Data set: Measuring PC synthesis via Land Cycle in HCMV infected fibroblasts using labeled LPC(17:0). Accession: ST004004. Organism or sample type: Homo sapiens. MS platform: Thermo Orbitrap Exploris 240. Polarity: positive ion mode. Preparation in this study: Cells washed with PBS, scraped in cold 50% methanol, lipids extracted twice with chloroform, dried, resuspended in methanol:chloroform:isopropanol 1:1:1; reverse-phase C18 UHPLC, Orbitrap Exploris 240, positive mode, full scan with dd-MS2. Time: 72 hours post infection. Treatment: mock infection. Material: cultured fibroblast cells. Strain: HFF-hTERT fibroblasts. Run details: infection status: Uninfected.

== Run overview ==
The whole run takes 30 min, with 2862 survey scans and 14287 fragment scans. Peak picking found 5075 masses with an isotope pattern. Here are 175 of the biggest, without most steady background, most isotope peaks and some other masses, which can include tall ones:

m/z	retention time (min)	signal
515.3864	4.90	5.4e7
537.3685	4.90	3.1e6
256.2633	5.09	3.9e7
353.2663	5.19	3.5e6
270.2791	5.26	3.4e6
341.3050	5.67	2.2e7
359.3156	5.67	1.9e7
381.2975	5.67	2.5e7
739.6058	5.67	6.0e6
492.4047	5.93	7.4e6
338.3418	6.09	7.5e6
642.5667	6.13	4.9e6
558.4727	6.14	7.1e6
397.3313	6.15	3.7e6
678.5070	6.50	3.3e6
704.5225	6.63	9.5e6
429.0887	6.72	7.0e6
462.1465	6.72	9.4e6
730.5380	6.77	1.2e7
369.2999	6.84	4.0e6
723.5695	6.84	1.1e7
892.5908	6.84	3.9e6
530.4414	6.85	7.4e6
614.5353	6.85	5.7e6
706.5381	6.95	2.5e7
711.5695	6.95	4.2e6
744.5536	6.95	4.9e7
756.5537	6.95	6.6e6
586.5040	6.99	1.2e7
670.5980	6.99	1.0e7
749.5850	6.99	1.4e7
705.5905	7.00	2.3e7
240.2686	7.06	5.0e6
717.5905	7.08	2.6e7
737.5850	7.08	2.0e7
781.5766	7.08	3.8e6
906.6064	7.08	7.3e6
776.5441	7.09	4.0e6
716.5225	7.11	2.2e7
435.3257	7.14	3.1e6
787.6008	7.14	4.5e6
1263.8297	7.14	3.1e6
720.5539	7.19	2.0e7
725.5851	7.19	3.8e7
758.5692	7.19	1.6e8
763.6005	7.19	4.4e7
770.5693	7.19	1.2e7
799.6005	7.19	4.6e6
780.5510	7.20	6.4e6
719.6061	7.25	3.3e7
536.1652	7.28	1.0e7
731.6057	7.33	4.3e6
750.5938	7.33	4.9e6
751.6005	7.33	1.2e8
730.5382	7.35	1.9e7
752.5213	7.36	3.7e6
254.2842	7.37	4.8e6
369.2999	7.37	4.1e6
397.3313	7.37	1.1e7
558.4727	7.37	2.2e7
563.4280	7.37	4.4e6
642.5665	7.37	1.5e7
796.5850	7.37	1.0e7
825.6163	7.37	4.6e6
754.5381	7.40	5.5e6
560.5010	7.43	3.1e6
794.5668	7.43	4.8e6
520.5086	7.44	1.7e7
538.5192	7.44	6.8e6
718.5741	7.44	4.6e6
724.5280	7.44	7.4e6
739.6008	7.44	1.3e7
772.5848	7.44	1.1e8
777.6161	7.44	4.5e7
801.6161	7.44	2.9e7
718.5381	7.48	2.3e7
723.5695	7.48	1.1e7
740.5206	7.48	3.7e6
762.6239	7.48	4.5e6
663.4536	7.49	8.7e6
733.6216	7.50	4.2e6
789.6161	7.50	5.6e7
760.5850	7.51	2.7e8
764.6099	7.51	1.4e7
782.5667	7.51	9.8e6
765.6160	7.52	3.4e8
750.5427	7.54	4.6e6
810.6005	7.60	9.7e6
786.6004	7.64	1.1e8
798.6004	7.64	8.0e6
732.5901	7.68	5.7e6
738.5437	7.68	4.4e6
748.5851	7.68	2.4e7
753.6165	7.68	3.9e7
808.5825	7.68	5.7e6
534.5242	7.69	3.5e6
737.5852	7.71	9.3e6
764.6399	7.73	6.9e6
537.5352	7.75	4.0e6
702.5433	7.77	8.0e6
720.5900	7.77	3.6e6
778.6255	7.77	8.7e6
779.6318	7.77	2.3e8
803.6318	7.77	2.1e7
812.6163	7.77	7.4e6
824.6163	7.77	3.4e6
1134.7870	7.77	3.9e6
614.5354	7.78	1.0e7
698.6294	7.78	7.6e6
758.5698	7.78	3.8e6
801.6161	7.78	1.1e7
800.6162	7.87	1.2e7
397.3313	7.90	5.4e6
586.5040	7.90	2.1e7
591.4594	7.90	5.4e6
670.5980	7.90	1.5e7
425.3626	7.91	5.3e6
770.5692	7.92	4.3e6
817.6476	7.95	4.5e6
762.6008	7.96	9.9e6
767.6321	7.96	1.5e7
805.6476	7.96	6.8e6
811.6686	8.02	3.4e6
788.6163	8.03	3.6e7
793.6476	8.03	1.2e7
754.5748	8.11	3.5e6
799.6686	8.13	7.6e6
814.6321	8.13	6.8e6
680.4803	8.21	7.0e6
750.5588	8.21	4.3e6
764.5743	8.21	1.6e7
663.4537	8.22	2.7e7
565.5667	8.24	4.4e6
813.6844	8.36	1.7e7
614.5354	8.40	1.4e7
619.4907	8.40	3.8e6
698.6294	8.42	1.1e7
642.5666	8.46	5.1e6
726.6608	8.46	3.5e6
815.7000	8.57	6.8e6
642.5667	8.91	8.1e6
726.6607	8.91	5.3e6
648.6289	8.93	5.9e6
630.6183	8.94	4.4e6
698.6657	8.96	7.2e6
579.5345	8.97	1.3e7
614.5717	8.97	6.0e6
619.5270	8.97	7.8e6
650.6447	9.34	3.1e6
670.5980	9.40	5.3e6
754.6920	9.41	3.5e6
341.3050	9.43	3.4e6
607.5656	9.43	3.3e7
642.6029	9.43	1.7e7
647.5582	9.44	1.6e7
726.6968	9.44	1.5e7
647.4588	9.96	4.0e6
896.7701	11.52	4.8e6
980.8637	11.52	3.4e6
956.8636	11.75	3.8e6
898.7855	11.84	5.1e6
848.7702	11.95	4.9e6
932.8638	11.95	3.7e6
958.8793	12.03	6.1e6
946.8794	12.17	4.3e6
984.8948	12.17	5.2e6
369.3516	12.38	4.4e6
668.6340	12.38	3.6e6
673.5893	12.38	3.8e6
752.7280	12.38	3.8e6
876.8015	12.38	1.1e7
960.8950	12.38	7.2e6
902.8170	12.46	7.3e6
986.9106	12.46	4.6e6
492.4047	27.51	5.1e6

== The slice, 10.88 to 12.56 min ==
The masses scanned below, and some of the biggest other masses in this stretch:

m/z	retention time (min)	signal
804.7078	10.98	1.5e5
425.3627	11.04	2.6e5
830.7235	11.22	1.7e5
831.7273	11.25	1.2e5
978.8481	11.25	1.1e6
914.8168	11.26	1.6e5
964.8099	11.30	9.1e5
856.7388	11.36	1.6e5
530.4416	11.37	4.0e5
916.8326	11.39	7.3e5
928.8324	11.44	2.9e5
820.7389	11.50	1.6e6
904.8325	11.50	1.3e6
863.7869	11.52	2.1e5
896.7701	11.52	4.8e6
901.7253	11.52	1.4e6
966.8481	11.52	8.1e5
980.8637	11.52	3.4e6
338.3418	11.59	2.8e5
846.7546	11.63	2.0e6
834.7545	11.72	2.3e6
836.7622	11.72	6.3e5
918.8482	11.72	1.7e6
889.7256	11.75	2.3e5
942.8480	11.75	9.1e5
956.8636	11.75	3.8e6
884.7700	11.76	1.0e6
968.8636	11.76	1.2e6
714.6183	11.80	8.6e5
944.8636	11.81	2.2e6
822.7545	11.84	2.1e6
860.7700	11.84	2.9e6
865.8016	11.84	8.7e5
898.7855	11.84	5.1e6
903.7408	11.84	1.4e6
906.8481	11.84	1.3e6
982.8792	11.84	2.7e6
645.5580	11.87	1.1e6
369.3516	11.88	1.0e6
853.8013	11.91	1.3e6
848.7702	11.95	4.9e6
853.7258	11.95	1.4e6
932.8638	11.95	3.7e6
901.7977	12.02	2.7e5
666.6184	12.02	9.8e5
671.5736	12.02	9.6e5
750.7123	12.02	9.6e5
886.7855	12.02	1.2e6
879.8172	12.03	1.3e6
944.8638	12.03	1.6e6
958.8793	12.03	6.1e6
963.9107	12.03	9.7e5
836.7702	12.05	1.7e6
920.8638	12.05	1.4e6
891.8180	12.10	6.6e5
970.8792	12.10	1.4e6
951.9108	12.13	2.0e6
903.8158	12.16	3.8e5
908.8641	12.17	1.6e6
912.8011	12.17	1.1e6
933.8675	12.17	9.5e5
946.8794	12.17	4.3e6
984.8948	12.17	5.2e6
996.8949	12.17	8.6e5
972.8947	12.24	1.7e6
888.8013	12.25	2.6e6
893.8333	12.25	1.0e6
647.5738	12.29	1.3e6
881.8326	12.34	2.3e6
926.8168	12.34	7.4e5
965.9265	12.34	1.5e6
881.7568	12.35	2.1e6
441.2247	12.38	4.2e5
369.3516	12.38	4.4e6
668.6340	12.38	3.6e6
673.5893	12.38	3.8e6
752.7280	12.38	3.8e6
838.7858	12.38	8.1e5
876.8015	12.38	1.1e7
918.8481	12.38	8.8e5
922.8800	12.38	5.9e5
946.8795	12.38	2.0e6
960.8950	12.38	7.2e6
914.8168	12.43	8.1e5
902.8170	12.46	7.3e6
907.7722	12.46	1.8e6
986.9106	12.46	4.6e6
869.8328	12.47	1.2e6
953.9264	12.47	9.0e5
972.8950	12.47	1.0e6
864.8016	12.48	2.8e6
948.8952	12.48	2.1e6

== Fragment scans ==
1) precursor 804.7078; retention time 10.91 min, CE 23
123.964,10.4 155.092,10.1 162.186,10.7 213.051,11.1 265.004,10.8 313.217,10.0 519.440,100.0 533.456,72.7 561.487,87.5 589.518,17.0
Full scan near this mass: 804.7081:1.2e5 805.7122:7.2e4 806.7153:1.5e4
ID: [M+NH4]+ of TG 47:3, C50H90O6 (rule-based lipid annotation).
Fragment ions:
- 313.217 C21H29O2+
- 519.440 C33H59O4+
- 533.456 C34H61O4+
- 561.487 C36H65O4+
- 589.518 C38H69O4+

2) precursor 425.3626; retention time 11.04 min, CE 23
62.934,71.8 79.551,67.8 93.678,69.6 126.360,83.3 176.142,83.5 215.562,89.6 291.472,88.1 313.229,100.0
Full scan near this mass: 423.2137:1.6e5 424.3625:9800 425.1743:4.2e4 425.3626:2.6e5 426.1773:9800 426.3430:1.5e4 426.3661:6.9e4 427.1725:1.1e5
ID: Composition C26H49O4+; not identified further. A better scan would help confirm this. Some main peaks are unassigned, so the spectrum may be mixed.

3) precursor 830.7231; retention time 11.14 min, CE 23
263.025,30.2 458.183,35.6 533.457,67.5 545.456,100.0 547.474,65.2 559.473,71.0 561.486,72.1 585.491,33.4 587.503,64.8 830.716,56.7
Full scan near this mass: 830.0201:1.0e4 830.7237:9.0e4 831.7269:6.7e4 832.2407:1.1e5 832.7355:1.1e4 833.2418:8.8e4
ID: Level 4: C52H96NO6+.
Fragment ions:
- 533.457 C34H61O4+
- 545.456 C35H61O4+
- 559.473 C36H63O4+
- 561.486 C36H65O4+
- 587.503 C38H67O4+
- 830.716 C52H96NO6+ (precursor)

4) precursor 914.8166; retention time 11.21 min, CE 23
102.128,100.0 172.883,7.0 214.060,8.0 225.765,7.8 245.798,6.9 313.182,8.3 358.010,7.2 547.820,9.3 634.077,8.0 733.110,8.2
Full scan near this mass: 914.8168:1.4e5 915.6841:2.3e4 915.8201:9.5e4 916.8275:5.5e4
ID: Tentative composition C58H108NO6+. Confidence 0.81.

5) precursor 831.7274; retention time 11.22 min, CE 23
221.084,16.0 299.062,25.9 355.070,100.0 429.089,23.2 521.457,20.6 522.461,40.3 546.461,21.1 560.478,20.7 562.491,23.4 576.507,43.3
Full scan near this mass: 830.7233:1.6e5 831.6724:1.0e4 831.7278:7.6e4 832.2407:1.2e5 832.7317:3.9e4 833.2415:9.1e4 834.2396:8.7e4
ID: Tentative composition C52H96NO6+. What was isolated is the M+1 isotope of that ion. The spectrum may be mixed.

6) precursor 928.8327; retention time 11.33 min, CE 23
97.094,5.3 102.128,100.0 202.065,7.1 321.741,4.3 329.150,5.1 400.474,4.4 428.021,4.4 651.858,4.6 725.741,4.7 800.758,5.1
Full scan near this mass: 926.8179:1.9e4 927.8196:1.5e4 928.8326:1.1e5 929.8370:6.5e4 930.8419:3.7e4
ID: Composition C59H110NO6+; not identified further. Confidence 0.94. Class: Glycerolipids.
Fragment ions:
- 202.065 C15H8N+

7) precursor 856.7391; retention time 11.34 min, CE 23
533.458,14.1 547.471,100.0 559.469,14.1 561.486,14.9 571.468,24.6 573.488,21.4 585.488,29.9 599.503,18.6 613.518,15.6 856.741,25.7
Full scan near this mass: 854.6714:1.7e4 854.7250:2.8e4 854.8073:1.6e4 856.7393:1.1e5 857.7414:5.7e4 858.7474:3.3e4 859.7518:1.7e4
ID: triacylglycerol; TG 51:5; C54H94O6; [M+NH4]+.
Fragment ions:
- 533.458 C34H61O4+
- 547.471 C35H63O4+
- 561.486 C36H65O4+
- 573.488 C37H65O4+
- 585.488 C38H65O4+
- 599.503 C39H67O4+
- 613.518 C40H69O4+
- 856.741 C54H98NO6+ (precursor)

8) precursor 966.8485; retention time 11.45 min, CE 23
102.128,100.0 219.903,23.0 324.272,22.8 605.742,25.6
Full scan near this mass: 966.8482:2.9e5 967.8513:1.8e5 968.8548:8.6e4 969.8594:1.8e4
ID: Composition C62H112NO6+; not identified further. Confidence 0.91.

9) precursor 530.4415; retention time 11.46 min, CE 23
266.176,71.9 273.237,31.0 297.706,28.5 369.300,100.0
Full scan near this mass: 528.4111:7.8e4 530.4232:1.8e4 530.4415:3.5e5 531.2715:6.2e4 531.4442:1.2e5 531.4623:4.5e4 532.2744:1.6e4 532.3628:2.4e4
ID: Composition C30H60NO6+; not identified further. Confidence 0.93.
Fragment ions:
- 266.176 C15H24NO3+
- 369.300 C22H41O4+

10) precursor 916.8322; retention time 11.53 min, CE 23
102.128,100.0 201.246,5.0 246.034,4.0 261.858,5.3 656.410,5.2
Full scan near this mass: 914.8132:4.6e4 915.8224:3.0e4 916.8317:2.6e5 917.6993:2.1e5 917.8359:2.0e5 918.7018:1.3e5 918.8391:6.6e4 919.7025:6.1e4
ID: Composition C58H110NO6+; not identified further. Confidence 0.92.

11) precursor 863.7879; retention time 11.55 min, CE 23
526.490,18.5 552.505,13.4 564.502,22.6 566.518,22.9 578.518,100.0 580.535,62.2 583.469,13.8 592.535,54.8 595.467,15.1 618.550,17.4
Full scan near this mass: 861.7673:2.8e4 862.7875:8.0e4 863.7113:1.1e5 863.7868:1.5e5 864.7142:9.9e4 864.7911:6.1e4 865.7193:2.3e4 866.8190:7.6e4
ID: Tentative composition C54H104NO6+. What was isolated is the M+1 isotope of that ion.

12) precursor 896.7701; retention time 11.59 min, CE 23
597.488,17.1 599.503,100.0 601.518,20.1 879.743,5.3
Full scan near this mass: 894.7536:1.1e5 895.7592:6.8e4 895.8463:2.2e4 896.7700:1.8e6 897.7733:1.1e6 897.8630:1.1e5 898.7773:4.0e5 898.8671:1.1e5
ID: [M+NH4]+ of TG 54:6, C57H98O6 (rule-based lipid annotation).
Fragment ions:
- 597.488 C39H65O4+
- 599.503 C39H67O4+
- 601.518 C39H69O4+
- 879.743 C57H99O6+ (loss of NH3)

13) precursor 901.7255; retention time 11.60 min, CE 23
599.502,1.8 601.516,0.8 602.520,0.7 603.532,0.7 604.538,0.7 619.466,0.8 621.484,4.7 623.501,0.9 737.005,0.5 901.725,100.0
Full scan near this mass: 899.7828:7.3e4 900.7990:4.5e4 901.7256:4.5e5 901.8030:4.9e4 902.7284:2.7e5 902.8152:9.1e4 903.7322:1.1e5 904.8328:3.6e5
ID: Appears at about the same time as scan 12, and together they fit one molecule, C57H98O6, as [M+NH4]+ there and [M+Na]+ here. The ion is then C57H98NaO6+.
Fragment ions:
- 601.516 C37H70NaO4+
- 603.532 C37H72NaO4+
- 621.484 C39H66NaO4+
- 623.501 C39H68NaO4+
- 901.725 C57H98NaO6+ (precursor)

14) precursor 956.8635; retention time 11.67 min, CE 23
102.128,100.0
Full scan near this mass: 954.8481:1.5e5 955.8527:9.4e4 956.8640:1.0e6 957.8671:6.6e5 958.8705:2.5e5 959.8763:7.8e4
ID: Composition C61H114NO6+; not identified further. A better scan would help confirm this. Confidence 0.94.

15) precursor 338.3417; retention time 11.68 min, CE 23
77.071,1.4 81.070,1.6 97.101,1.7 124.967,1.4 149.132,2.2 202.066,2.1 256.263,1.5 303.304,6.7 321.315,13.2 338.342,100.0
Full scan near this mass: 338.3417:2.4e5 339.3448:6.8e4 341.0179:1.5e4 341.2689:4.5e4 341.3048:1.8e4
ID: Likely formula C22H43NO ([M+H]+, ion C22H44NO+). Confidence 0.87.
Fragment ions:
- 81.070 C6H9+
- 97.101 C7H13+
- 149.132 C11H17+
- 256.263 C16H34NO+ (loss of C6H10)
- 303.304 C22H39+ (loss of H2O + NH3)
- 321.315 C22H41O+ (loss of NH3)
- 338.342 C22H44NO+ (precursor)

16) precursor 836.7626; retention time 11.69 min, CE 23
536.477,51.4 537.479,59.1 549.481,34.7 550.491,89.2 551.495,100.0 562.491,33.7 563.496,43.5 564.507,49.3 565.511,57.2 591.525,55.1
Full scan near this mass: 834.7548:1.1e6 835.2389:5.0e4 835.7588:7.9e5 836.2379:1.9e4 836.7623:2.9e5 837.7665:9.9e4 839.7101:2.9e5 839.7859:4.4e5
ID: Tentative composition C52H100NO6+. What was isolated is the M+2 isotope of that ion.

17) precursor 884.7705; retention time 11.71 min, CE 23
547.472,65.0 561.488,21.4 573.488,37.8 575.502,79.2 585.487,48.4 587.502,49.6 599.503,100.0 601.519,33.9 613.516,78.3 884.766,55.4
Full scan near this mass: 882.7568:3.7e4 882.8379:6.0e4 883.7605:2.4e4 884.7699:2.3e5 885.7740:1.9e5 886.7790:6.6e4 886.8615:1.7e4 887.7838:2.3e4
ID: Level 3: TG 53:5 | C56H98O6 | [M+NH4]+.
Fragment ions:
- 547.472 C35H63O4+
- 561.488 C36H65O4+
- 573.488 C37H65O4+
- 575.502 C37H67O4+
- 585.487 C38H65O4+
- 587.502 C38H67O4+
- 599.503 C39H67O4+
- 601.519 C39H69O4+
- 884.766 C56H102NO6+ (precursor)

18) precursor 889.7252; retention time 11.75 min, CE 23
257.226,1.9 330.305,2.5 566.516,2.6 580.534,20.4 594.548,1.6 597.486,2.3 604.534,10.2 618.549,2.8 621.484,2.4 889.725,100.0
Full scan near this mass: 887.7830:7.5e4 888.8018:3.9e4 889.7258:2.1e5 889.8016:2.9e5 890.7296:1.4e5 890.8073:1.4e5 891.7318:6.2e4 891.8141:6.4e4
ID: Comes out with scan 17, and together they fit one molecule, C56H98O6, as [M+NH4]+ there and [M+Na]+ here. The ion is then C56H98NaO6+.

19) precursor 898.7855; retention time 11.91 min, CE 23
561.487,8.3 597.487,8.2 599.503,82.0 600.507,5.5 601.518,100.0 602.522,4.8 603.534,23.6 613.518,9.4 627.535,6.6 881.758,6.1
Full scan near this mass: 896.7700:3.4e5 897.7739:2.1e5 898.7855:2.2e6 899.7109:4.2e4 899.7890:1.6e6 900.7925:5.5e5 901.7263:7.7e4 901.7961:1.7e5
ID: Lipid: TG 54:5 (C57H100O6, [M+NH4]+). Sum composition; the individual chains are not resolved.
Fragment ions:
- 561.487 C36H65O4+
- 597.487 C39H65O4+
- 599.503 C39H67O4+
- 601.518 C39H69O4+
- 603.534 C39H71O4+
- 613.518 C40H69O4+
- 627.535 C41H71O4+
- 881.758 C57H101O6+ (loss of NH3)

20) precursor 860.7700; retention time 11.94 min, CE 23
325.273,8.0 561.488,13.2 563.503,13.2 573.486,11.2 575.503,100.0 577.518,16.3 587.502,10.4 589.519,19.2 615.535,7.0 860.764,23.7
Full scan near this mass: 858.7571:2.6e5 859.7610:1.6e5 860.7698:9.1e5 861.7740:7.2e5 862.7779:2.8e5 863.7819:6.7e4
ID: Lipid: TG 51:3 (C54H98O6, [M+NH4]+).
Fragment ions:
- 325.273 C20H37O3+
- 561.488 C36H65O4+
- 563.503 C36H67O4+
- 573.486 C37H65O4+
- 575.503 C37H67O4+
- 577.518 C37H69O4+
- 587.502 C38H67O4+
- 589.519 C38H69O4+
- 615.535 C40H71O4+
- 860.764 C54H102NO6+ (precursor)

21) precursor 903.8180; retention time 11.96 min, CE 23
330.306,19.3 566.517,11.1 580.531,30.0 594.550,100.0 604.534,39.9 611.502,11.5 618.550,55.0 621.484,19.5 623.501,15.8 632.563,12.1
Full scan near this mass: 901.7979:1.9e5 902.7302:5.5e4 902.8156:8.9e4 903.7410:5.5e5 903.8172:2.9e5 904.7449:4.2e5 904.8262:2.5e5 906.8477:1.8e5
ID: Tentative composition C57H108NO6+. What was isolated is the M+1 isotope of that ion. The spectrum may be mixed.

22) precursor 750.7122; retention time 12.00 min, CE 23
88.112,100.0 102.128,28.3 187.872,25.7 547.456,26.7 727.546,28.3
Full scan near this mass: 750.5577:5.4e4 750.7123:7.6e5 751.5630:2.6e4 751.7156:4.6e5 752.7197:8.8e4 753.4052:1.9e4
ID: Composition C51H92NO2+; not identified further. Confidence 0.93.

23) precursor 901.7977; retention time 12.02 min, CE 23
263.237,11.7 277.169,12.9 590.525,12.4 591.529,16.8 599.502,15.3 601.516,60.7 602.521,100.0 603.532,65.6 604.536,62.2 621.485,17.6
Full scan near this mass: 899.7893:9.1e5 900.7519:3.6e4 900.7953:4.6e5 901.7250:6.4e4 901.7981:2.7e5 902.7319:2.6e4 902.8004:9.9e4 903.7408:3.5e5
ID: Tentative composition C56H105N2O6+. Another ion of the same compound would help confirm this.

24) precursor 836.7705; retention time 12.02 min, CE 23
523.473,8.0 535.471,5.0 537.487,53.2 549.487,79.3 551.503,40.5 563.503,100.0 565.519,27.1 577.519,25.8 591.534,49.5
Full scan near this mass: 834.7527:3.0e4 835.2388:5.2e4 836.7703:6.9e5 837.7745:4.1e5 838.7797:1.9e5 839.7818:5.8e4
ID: [M+NH4]+ of TG 49:1, C52H98O6 (rule-based lipid annotation).
Fragment ions:
- 523.473 C33H63O4+
- 535.471 C34H63O4+
- 537.487 C34H65O4+
- 549.487 C35H65O4+
- 551.503 C35H67O4+
- 563.503 C36H67O4+
- 565.519 C36H69O4+
- 577.519 C37H69O4+
- 591.534 C38H71O4+

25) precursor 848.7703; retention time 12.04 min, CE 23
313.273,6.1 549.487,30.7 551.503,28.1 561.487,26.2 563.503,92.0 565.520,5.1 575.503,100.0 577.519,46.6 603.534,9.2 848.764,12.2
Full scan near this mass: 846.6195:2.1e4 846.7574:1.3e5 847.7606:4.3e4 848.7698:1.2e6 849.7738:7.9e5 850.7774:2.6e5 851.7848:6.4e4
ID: Level 3: TG 50:2 | C53H98O6 | [M+NH4]+.
Fragment ions:
- 313.273 C19H37O3+
- 549.487 C35H65O4+
- 551.503 C35H67O4+
- 561.487 C36H65O4+
- 563.503 C36H67O4+
- 565.520 C36H69O4+
- 575.503 C37H67O4+
- 577.519 C37H69O4+
- 603.534 C39H71O4+
- 848.764 C53H102NO6+ (precursor)

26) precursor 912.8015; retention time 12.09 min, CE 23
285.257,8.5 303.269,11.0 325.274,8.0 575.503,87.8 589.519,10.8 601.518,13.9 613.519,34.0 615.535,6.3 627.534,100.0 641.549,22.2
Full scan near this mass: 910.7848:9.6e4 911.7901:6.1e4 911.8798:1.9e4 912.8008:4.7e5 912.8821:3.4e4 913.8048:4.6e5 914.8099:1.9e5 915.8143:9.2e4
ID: [M+NH4]+ of TG 55:5, C58H102O6 (rule-based lipid annotation).
Fragment ions:
- 285.257 C21H33+
- 303.269 C21H35O+
- 325.274 C20H37O3+
- 575.503 C37H67O4+
- 589.519 C38H69O4+
- 601.518 C39H69O4+
- 613.519 C40H69O4+
- 615.535 C40H71O4+
- 627.534 C41H71O4+
- 641.549 C42H73O4+

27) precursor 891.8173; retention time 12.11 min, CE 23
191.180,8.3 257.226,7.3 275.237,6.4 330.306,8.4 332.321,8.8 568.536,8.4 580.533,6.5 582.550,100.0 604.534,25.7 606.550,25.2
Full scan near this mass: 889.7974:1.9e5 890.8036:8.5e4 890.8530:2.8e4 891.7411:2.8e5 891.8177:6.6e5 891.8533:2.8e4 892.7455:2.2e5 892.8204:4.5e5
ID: Tentative composition C56H108NO6+. What was isolated is the M+1 isotope of that ion.

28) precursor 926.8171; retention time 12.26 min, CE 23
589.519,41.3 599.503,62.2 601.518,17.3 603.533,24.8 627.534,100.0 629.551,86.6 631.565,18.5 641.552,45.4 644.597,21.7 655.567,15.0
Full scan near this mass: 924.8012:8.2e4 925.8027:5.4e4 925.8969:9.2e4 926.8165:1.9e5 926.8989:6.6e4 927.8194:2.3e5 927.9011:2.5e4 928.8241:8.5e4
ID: Composition C59H108NO6+; not identified further. Confidence 0.99.
Fragment ions:
- 589.519 C38H69O4+
- 599.503 C39H67O4+
- 601.518 C39H69O4+
- 603.533 C39H71O4+
- 627.534 C41H71O4+
- 629.551 C41H73O4+
- 631.565 C41H75O4+
- 644.597 C42H78NO3+
- 655.567 C43H75O4+

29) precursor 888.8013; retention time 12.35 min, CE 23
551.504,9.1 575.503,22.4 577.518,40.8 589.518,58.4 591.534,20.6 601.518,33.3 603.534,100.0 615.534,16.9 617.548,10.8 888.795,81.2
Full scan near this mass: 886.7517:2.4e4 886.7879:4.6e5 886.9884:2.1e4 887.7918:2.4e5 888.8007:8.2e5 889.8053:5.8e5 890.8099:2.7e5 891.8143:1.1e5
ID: [M+NH4]+ of TG 53:3, C56H102O6 (rule-based lipid annotation).
Fragment ions:
- 551.504 C35H67O4+
- 575.503 C37H67O4+
- 577.518 C37H69O4+
- 589.518 C38H69O4+
- 591.534 C38H71O4+
- 601.518 C39H69O4+
- 603.534 C39H71O4+
- 615.534 C40H71O4+
- 888.795 C56H106NO6+ (precursor)

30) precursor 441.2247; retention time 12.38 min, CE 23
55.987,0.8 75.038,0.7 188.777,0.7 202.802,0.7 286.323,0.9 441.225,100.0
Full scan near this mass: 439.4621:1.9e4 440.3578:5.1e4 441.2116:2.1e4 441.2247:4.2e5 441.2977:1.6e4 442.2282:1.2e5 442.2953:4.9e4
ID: Tentative composition C24H34NaO6+. Another ion of the same compound would help confirm this.

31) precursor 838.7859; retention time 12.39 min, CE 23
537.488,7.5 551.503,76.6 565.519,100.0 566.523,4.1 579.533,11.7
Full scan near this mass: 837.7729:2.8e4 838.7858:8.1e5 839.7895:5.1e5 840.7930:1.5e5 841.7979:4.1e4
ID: Lipid: TG 49:0 (C52H100O6, [M+NH4]+).
Fragment ions:
- 537.488 C34H65O4+
- 551.503 C35H67O4+
- 565.519 C36H69O4+
- 579.533 C37H71O4+

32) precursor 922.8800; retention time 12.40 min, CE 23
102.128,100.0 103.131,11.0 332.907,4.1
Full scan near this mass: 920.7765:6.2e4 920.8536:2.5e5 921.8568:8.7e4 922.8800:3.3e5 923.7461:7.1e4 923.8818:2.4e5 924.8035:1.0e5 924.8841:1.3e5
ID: Tentative composition C58H116NO6+. A better scan would help confirm this. Confidence 0.78.

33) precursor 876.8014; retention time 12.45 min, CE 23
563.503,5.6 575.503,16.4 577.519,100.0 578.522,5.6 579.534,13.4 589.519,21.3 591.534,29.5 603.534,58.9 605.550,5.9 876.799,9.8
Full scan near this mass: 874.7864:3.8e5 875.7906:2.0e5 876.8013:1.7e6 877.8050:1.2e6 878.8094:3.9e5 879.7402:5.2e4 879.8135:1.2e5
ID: [M+NH4]+ of TG 52:2, C55H102O6 (rule-based lipid annotation).
Fragment ions:
- 563.503 C36H67O4+
- 575.503 C37H67O4+
- 577.519 C37H69O4+
- 579.534 C37H71O4+
- 589.519 C38H69O4+
- 591.534 C38H71O4+
- 603.534 C39H71O4+
- 605.550 C39H73O4+
- 876.799 C55H106NO6+ (precursor)

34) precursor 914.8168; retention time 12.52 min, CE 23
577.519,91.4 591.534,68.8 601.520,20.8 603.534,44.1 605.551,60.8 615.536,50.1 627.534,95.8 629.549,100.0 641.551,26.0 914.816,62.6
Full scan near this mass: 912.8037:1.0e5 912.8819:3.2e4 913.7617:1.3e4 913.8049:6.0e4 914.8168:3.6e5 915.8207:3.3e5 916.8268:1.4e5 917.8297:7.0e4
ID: Lipid: TG 55:4 (C58H104O6, [M+NH4]+). Only the total of carbons and double bonds is known.
Fragment ions:
- 577.519 C37H69O4+
- 591.534 C38H71O4+
- 601.520 C39H69O4+
- 603.534 C39H71O4+
- 605.551 C39H73O4+
- 615.536 C40H71O4+
- 627.534 C41H71O4+
- 629.549 C41H73O4+
- 641.551 C42H73O4+
- 914.816 C58H108NO6+ (precursor)

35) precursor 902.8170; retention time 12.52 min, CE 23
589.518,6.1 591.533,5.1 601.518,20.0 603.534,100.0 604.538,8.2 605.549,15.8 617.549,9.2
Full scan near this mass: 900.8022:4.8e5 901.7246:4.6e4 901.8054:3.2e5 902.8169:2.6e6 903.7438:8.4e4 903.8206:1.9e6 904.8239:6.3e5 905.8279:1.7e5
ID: Lipid: TG 54:3 (C57H104O6, [M+NH4]+).
Fragment ions:
- 589.518 C38H69O4+
- 591.533 C38H71O4+
- 601.518 C39H69O4+
- 603.534 C39H71O4+
- 605.549 C39H73O4+
- 617.549 C40H73O4+

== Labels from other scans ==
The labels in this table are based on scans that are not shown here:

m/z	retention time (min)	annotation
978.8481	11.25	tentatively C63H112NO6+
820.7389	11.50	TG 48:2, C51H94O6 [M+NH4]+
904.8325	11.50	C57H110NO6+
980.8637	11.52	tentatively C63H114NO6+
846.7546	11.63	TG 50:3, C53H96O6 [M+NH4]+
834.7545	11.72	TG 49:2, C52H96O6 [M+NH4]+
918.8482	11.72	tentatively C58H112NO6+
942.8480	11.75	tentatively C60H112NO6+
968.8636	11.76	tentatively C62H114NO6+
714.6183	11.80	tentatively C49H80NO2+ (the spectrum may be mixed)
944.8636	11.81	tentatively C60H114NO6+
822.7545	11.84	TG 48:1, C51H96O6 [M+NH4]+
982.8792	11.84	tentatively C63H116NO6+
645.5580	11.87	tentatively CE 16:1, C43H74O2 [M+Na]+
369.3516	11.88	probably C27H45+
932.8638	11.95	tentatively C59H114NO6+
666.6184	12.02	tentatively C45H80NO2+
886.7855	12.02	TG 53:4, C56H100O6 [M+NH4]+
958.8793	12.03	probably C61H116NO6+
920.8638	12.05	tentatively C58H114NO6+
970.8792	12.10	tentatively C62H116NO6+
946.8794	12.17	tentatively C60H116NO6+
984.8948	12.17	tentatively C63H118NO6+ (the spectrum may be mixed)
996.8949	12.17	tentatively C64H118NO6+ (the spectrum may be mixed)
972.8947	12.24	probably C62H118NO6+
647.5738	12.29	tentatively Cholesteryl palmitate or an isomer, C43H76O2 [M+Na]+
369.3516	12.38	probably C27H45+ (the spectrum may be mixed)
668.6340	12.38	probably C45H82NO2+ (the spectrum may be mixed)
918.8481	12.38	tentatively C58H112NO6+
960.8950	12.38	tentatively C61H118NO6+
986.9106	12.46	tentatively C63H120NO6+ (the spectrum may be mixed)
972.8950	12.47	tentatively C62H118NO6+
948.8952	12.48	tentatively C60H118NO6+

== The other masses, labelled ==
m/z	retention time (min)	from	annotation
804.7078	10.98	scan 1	TG 47:3, C50H90O6 [M+NH4]+
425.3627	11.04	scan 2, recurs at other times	probably C26H49O4+ (the spectrum may be mixed) (perhaps background, or a peak's tail)
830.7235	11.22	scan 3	C52H96NO6+
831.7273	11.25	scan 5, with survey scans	probably an isotope peak of 830.7235
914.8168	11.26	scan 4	tentatively C58H108NO6+
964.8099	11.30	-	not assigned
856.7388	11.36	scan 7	TG 51:5, C54H94O6 [M+NH4]+
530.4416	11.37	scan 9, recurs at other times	C30H60NO6+ (perhaps background, or a peak's tail)
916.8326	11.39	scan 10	C58H110NO6+
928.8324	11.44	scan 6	C59H110NO6+
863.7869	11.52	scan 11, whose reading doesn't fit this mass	not assigned
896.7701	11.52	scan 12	TG 54:6, C57H98O6 [M+NH4]+
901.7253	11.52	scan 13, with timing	probably [M+Na]+ of the molecule that gives 896.7701 (TG 54:6)
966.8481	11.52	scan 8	C62H112NO6+
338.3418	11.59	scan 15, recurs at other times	probably C22H43NO [M+H]+ (perhaps background, or a peak's tail)
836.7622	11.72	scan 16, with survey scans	probably an isotope peak of 834.7545
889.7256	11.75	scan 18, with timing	probably [M+Na]+ of the molecule that gives 884.7700 (TG 53:5)
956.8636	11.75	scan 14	probably C61H114NO6+
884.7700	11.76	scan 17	TG 53:5, C56H98O6 [M+NH4]+
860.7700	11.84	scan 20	TG 51:3, C54H98O6 [M+NH4]+
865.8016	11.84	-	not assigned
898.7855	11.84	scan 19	TG 54:5, C57H100O6 [M+NH4]+
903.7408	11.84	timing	probably [M+Na]+ of the molecule that gives 898.7855 (TG 54:5)
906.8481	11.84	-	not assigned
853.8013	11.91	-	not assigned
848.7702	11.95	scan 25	TG 50:2, C53H98O6 [M+NH4]+
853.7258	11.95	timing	probably [M+Na]+ of the molecule that gives 848.7702 (TG 50:2)
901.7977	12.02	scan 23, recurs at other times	tentatively C56H105N2O6+ (perhaps background, or a peak's tail)
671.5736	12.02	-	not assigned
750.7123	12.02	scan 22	C51H92NO2+
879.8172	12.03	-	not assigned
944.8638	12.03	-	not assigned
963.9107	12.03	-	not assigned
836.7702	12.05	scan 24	TG 49:1, C52H98O6 [M+NH4]+
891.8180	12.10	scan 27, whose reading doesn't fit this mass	not assigned
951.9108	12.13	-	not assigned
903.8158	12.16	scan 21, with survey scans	probably an isotope peak of 900.8013
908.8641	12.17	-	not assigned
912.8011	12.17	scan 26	TG 55:5, C58H102O6 [M+NH4]+
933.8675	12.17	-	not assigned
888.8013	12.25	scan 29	TG 53:3, C56H102O6 [M+NH4]+
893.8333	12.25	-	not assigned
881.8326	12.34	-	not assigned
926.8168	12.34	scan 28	C59H108NO6+
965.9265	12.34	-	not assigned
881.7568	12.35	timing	probably [M+Na]+ of the molecule that gives 876.8015 (TG 52:2)
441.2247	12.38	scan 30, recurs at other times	tentatively C24H34NaO6+ (perhaps background, or a peak's tail)
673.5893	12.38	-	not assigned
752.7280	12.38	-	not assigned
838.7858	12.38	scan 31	TG 49:0, C52H100O6 [M+NH4]+
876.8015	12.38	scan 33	TG 52:2, C55H102O6 [M+NH4]+
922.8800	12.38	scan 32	tentatively C58H116NO6+
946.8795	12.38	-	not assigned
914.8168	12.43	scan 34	TG 55:4, C58H104O6 [M+NH4]+
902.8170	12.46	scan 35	TG 54:3, C57H104O6 [M+NH4]+
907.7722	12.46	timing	probably [M+Na]+ of the molecule that gives 902.8170 (TG 54:3)
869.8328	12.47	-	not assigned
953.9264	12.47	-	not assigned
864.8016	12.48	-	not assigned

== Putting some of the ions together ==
- At 11.52 min, 2 masses probably come from one molecule, TG 54:6 (C57H98O6): 896.7701 [M+NH4]+ and 901.7253 [M+Na]+.
- At 11.76 min, 2 masses probably come from one molecule, TG 53:5 (C56H98O6): 884.7700 [M+NH4]+ and 889.7256 [M+Na]+.
- At 11.84 min, 2 masses probably come from one molecule, TG 54:5 (C57H100O6): 898.7855 [M+NH4]+ and 903.7408 [M+Na]+.
- At 11.95 min, 2 masses probably come from one molecule, TG 50:2 (C53H98O6): 848.7702 [M+NH4]+ and 853.7258 [M+Na]+.
- At 12.38 min, 2 masses probably come from one molecule, TG 52:2 (C55H102O6): 876.8015 [M+NH4]+ and 881.7568 [M+Na]+.
- At 12.46 min, 2 masses probably come from one molecule, TG 54:3 (C57H104O6): 902.8170 [M+NH4]+ and 907.7722 [M+Na]+.